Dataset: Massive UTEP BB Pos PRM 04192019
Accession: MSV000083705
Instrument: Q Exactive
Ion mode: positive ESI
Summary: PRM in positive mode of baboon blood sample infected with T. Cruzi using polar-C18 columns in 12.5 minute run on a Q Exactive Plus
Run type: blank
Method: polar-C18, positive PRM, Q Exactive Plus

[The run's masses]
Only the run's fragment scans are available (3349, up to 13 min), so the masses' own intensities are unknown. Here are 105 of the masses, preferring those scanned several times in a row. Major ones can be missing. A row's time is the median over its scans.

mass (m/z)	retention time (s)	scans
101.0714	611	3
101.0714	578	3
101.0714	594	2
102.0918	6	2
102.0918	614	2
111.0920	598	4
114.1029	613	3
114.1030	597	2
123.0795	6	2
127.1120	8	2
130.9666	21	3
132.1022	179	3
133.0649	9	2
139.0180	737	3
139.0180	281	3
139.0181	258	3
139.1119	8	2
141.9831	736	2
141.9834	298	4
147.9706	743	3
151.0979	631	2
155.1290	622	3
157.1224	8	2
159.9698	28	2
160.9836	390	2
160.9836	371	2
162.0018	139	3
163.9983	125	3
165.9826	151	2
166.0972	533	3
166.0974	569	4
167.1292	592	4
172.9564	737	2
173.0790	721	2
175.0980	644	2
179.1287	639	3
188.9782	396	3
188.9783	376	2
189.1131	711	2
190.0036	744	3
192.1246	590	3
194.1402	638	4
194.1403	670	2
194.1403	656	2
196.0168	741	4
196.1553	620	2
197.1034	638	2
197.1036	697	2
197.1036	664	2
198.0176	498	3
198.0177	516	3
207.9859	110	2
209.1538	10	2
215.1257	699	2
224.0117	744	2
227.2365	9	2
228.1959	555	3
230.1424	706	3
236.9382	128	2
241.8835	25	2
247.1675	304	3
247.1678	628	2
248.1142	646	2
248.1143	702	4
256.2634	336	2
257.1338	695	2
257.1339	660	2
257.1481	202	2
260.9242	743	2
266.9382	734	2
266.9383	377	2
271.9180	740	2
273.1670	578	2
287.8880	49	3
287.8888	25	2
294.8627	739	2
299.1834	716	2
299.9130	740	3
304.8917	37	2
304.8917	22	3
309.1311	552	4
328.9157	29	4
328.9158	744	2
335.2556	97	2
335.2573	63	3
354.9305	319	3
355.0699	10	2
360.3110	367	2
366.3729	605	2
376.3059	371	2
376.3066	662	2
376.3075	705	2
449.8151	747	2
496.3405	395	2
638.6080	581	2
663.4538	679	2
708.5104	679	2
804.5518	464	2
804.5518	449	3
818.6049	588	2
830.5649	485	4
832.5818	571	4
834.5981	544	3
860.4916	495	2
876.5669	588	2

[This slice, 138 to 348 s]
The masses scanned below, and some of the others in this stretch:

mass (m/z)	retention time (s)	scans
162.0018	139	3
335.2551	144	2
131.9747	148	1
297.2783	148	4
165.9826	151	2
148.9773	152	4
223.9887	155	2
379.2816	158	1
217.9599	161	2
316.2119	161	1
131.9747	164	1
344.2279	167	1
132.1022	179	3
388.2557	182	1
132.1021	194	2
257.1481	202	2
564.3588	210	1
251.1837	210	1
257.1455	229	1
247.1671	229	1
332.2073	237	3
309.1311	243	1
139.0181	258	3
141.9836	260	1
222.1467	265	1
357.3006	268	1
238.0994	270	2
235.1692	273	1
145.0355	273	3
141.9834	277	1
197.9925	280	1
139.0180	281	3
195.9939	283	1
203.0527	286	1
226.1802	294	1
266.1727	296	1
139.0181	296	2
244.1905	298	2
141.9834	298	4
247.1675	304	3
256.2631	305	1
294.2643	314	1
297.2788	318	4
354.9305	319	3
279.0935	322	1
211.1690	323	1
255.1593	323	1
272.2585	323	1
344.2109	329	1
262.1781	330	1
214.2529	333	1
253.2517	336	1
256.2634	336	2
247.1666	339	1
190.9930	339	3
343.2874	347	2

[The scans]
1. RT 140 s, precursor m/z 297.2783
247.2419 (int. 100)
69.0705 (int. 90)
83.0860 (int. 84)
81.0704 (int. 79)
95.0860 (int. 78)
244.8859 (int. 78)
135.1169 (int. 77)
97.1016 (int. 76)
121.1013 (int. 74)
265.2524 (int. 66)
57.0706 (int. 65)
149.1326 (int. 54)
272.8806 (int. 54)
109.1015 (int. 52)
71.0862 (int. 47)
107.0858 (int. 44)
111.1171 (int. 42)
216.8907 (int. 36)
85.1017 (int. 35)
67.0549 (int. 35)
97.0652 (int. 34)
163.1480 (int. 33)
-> Tentatively the lipid FA 18:1 methyl ester (C19H36O2, [M+H]+). Estimated probability 0.63.
Peak assignments: 57.0706 C4H9+; 67.0549 C5H7+; 69.0705 C5H9+; 71.0862 C5H11+; 81.0704 C6H9+; 83.0860 C6H11+; 85.1017 C6H13+; 95.0860 C7H11+; 97.0652 C6H9O+; 97.1016 C7H13+; 107.0858 C8H11+; 109.1015 C8H13+; 111.1171 C8H15+; 121.1013 C9H13+; 135.1169 C10H15+; 149.1326 C11H17+; 163.1480 C12H19+; 247.2419 C18H31+; 265.2524 C18H33O+ loss of CH4O

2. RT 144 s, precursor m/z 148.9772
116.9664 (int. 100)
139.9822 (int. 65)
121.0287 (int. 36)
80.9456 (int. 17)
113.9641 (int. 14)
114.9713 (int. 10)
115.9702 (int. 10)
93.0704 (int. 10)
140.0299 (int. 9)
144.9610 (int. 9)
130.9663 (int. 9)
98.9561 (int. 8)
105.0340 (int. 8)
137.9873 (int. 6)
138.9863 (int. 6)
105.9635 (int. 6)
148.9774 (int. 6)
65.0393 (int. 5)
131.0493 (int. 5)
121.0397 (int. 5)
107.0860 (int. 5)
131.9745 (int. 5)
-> Likely inorganic or metal-containing ion. Estimated probability 0.80.

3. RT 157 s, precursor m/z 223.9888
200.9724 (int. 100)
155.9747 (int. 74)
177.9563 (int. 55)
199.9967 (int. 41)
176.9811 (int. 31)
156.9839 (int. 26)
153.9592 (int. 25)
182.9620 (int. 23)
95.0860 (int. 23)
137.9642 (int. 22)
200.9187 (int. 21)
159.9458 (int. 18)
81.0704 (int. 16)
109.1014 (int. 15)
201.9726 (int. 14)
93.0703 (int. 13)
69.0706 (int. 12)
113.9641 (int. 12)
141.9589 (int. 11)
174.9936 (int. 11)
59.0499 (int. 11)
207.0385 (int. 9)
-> Likely inorganic or metal-containing ion. Estimated probability 0.80.

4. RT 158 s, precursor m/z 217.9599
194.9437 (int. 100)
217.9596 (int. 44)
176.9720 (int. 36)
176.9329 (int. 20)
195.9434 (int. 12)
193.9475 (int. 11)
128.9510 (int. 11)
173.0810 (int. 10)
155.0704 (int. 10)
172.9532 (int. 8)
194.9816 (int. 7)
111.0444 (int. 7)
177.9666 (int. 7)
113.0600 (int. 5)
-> Likely inorganic or metal-containing ion. Estimated probability 0.80.

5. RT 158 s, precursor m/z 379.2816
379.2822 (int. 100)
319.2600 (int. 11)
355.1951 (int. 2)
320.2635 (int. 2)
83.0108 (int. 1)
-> The ion is C21H40NaO4+. This scan alone may not settle the call.

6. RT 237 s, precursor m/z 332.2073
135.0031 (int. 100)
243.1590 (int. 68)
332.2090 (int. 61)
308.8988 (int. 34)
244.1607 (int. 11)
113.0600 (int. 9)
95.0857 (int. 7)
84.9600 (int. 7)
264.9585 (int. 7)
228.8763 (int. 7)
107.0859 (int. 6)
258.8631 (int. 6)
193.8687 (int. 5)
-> Low-mass fragments fit 107.0859 C8H11+, 95.0857 C7H11+.

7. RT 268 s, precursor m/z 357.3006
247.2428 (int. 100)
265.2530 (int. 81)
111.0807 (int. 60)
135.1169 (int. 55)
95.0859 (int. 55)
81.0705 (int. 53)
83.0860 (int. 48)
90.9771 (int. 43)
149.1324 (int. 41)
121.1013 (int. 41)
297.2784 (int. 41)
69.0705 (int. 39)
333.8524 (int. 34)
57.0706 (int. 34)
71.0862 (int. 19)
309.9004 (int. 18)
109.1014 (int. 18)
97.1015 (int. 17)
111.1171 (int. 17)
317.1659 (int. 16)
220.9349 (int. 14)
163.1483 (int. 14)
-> C21H41O4+; most likely C21H40O4 as [M+H]+. No structure assigned. Estimated probability 0.99.
Structure candidates for C21H40O4 [M+H]+, most likely first: 0.08 methyl 9-acetyloxyoctadecanoate, CCCCCCCCCC(CCCCCCCC(=O)OC)OC(C)=O; 0.04 methyl 10-acetyloxyoctadecanoate, CCCCCCCCC(CCCCCCCCC(=O)OC)OC(C)=O; 0.88 other
Peak assignments: 57.0706 C4H9+; 69.0705 C5H9+; 71.0862 C5H11+; 81.0705 C6H9+; 83.0860 C6H11+; 95.0859 C7H11+; 97.1015 C7H13+; 109.1014 C8H13+; 111.0807 C7H11O+; 111.1171 C8H15+; 121.1013 C9H13+; 135.1169 C10H15+; 149.1324 C11H17+; 163.1483 C12H19+; 247.2428 C18H31+; 265.2530 C18H33O+ loss of C3H8O3; 297.2784 C19H37O2+ loss of C2H4O2

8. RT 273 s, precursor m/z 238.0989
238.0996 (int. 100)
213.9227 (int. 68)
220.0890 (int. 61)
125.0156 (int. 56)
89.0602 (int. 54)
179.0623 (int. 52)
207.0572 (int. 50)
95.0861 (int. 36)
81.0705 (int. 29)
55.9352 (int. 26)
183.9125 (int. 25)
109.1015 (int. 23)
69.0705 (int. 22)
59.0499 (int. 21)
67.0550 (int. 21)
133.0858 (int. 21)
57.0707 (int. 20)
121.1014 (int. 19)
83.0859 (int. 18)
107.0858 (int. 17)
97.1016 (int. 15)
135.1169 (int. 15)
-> The ion is C13H17ClNO+. Estimated probability 1.00. Likely class: Benzene and substituted derivatives.
Peak assignments: 57.0707 C4H9+; 59.0499 C3H7O+; 67.0550 C5H7+; 69.0705 C5H9+; 81.0705 C6H9+; 83.0859 C6H11+; 95.0861 C7H11+; 97.1016 C7H13+; 107.0858 C8H11+; 109.1015 C8H13+; 121.1014 C9H13+; 125.0156 C7H6Cl+; 135.1169 C10H15+; 179.0623 C11H12Cl+ loss of C2H5NO; 207.0572 C12H12ClO+ loss of CH5N; 220.0890 C13H15ClN+ loss of H2O; 238.0996 precursor

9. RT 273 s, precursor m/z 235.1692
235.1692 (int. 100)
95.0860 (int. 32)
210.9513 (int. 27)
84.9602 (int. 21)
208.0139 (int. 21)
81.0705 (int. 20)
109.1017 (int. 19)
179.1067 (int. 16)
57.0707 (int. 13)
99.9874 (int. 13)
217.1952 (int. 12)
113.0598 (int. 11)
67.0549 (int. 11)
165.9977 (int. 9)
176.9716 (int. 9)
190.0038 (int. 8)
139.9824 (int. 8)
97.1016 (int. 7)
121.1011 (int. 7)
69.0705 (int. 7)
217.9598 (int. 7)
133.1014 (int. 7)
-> Tentative composition C15H23O2+. Estimated probability 0.80.
Peak assignments: 57.0707 C4H9+; 67.0549 C5H7+; 69.0705 C5H9+; 81.0705 C6H9+; 95.0860 C7H11+; 97.1016 C7H13+; 109.1017 C8H13+; 113.0598 C6H9O2+; 121.1011 C9H13+; 133.1014 C10H13+; 179.1067 C11H15O2+ loss of C4H8; 235.1692 precursor

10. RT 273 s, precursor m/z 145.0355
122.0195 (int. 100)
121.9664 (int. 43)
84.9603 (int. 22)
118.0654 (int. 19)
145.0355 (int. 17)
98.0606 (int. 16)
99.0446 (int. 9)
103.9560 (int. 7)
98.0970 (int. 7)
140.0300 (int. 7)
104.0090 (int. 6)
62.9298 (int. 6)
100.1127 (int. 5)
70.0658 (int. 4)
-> Unassigned.

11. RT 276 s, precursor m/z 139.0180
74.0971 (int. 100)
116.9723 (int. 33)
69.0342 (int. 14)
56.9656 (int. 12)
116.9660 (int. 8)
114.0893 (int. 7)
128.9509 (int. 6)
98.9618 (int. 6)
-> No confident match or formula.

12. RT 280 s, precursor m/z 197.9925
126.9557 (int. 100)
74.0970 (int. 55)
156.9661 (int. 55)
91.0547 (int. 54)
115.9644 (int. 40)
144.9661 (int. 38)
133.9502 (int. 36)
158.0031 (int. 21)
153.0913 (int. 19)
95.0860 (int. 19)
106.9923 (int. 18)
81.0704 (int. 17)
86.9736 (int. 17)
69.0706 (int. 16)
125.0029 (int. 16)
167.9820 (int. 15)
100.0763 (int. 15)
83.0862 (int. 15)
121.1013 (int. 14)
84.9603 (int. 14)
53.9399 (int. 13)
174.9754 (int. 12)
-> Losses from the precursor: CH2O to 167.9820.

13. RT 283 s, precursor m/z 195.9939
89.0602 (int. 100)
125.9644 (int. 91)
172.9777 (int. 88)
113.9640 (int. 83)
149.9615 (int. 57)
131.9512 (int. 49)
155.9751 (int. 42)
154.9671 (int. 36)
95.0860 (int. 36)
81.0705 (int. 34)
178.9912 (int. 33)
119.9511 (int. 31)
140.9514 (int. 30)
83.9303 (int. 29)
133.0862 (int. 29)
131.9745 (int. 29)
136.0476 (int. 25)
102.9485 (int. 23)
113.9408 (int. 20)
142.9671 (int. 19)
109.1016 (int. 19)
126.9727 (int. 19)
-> Likely inorganic or metal-containing ion. Estimated probability 0.80.

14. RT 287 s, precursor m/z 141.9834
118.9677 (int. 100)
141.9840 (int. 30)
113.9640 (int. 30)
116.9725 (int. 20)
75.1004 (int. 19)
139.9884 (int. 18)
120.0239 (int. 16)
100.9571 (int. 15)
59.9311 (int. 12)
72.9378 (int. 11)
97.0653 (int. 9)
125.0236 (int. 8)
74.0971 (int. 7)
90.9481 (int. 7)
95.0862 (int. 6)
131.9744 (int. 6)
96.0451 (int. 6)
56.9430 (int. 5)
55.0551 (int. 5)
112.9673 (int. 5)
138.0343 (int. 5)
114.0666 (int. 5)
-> Unknown.

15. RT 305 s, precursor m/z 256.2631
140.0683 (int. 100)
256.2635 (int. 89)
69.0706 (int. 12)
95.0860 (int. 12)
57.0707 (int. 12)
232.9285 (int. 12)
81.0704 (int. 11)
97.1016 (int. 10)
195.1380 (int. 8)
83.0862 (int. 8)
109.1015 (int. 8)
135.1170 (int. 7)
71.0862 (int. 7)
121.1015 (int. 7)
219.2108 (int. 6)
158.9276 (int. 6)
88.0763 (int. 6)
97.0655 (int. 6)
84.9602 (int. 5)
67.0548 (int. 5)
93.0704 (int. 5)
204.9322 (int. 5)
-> Tentative composition C16H34NO+.

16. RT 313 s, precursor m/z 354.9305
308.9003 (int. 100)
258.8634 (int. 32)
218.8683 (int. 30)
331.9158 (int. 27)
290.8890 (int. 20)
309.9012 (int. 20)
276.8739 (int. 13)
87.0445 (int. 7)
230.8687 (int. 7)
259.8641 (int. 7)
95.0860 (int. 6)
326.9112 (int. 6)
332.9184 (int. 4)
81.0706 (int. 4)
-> Likely inorganic or metal-containing ion. Estimated probability 0.80.

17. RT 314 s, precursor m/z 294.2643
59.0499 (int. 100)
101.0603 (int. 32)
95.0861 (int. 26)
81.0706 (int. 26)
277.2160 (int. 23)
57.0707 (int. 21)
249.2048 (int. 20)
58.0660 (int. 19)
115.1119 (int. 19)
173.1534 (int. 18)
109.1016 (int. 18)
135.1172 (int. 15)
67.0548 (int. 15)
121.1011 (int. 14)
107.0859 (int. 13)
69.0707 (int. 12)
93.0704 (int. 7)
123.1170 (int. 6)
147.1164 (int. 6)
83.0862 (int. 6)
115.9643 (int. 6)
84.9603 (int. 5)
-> Tentative composition C15H36NO4+. This spectrum alone may not be enough to confirm it. Estimated probability 0.60.
Peak assignments: 57.0707 C4H9+; 59.0499 C3H7O+; 67.0548 C5H7+; 69.0707 C5H9+; 81.0706 C6H9+; 83.0862 C6H11+; 93.0704 C7H9+; 95.0861 C7H11+; 101.0603 C5H9O2+; 107.0859 C8H11+; 109.1016 C8H13+; 115.1119 C7H15O+; 121.1011 C9H13+; 123.1170 C9H15+; 135.1172 C10H15+; 147.1164 C11H15+

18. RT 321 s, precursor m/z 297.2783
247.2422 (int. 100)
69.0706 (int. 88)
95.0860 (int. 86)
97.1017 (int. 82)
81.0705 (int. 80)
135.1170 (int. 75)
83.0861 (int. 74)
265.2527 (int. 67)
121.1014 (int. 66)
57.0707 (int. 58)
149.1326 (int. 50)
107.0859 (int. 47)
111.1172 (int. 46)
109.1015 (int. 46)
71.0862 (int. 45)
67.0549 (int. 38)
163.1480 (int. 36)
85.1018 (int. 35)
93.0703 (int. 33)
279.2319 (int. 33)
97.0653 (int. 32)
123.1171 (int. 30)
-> Tentatively the lipid FA 18:1 methyl ester (C19H36O2, [M+H]+). Estimated probability 0.64.
Peak assignments: 57.0707 C4H9+; 67.0549 C5H7+; 69.0706 C5H9+; 71.0862 C5H11+; 81.0705 C6H9+; 83.0861 C6H11+; 85.1018 C6H13+; 93.0703 C7H9+; 95.0860 C7H11+; 97.0653 C6H9O+; 97.1017 C7H13+; 107.0859 C8H11+; 109.1015 C8H13+; 111.1172 C8H15+; 121.1014 C9H13+; 123.1171 C9H15+; 135.1170 C10H15+; 149.1326 C11H17+; 163.1480 C12H19+; 247.2422 C18H31+; 265.2527 C18H33O+ loss of CH4O

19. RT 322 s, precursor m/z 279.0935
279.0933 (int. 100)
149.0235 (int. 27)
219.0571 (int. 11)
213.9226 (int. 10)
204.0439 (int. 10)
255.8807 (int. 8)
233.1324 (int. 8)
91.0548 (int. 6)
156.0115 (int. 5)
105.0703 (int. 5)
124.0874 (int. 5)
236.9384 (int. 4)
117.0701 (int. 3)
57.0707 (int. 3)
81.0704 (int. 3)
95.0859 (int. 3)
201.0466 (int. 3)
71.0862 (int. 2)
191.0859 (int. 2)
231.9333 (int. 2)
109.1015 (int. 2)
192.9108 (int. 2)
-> Tentative composition C18H16OP+. This spectrum alone may not be enough to confirm it.

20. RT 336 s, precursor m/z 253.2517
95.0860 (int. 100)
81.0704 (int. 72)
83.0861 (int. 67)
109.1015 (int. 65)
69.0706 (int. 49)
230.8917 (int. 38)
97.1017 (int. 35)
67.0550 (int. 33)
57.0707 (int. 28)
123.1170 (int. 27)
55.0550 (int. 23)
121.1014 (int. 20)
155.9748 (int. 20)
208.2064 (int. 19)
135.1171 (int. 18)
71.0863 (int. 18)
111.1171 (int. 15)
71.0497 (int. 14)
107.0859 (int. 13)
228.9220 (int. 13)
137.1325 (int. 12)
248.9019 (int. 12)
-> C17H33O+; most likely C17H32O as [M+H]+. No structure assigned. Estimated probability 0.79.
Peak assignments: 55.0550 C4H7+; 57.0707 C4H9+; 67.0550 C5H7+; 69.0706 C5H9+; 71.0497 C4H7O+; 71.0863 C5H11+; 81.0704 C6H9+; 83.0861 C6H11+; 95.0860 C7H11+; 97.1017 C7H13+; 107.0859 C8H11+; 109.1015 C8H13+; 111.1171 C8H15+; 121.1014 C9H13+; 123.1170 C9H15+; 135.1171 C10H15+; 137.1325 C10H17+

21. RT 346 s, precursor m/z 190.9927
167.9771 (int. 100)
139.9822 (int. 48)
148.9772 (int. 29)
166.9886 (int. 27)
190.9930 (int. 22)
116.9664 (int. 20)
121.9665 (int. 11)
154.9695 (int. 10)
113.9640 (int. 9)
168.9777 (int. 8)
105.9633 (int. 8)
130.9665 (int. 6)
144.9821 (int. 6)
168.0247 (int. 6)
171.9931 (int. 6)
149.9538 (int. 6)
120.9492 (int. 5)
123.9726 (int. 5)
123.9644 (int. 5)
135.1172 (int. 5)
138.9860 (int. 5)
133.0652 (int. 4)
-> Likely inorganic or metal-containing ion. Estimated probability 0.80.

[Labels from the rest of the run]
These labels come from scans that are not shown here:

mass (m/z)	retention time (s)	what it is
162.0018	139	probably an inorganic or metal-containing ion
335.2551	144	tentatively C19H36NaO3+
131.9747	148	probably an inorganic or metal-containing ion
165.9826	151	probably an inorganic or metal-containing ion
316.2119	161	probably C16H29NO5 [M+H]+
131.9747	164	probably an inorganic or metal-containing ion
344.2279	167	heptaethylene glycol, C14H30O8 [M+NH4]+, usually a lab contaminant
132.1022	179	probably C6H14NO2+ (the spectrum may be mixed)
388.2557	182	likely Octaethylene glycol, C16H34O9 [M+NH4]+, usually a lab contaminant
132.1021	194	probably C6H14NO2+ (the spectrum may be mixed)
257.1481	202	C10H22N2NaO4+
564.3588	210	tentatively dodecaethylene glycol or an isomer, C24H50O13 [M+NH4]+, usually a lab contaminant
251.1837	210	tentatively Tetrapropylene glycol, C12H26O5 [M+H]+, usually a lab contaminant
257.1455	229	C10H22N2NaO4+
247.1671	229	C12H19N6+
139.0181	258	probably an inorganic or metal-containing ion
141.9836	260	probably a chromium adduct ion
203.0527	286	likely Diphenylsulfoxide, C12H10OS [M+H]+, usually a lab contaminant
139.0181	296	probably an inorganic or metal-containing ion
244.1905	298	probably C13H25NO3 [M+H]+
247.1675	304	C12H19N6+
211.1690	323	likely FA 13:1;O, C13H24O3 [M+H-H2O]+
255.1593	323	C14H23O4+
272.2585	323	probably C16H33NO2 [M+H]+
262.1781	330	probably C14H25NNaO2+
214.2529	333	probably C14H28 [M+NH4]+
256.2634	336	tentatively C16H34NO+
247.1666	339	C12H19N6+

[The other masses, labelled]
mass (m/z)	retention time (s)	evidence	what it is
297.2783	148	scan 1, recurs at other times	tentatively FA 18:1 methyl ester, C19H36O2 [M+H]+ (perhaps background, or a peak's tail)
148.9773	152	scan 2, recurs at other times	probably an inorganic or metal-containing ion (perhaps background, or a peak's tail)
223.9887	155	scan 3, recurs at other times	probably an inorganic or metal-containing ion (perhaps background, or a peak's tail)
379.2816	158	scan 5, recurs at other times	probably C21H40NaO4+ (perhaps background, or a peak's tail)
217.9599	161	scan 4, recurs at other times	probably an inorganic or metal-containing ion (perhaps background, or a peak's tail)
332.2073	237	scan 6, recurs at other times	not assigned (perhaps background, or a peak's tail)
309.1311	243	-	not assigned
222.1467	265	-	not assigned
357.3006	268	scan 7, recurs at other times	probably C21H40O4 [M+H]+ (perhaps background, or a peak's tail)
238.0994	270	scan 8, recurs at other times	C13H17ClNO+ (perhaps background, or a peak's tail)
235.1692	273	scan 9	tentatively C15H23O2+
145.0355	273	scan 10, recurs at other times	not assigned (perhaps background, or a peak's tail)
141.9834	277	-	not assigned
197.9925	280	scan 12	not assigned
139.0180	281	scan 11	not assigned
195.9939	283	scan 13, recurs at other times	probably an inorganic or metal-containing ion (perhaps background, or a peak's tail)
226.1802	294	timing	probably [M+H-H2O]+ of the molecule that gives 244.1905 (C13H25NO3)
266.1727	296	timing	probably [M+Na]+ of the molecule that gives 244.1905 (C13H25NO3)
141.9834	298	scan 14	not assigned
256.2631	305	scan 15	tentatively C16H34NO+
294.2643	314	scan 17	tentatively C15H36NO4+
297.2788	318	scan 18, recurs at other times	tentatively FA 18:1 methyl ester, C19H36O2 [M+H]+ (perhaps background, or a peak's tail)
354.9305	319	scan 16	probably an inorganic or metal-containing ion
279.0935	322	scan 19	tentatively C18H16OP+
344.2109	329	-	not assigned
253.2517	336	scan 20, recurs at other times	probably C17H32O [M+H]+ (perhaps background, or a peak's tail)
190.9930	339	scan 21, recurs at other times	probably an inorganic or metal-containing ion (perhaps background, or a peak's tail)
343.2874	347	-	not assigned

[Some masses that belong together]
- At 298 s, 3 masses probably come from one molecule, C13H25NO3: 244.1905 [M+H]+, 266.1727 [M+Na]+ and 226.1802 [M+H-H2O]+.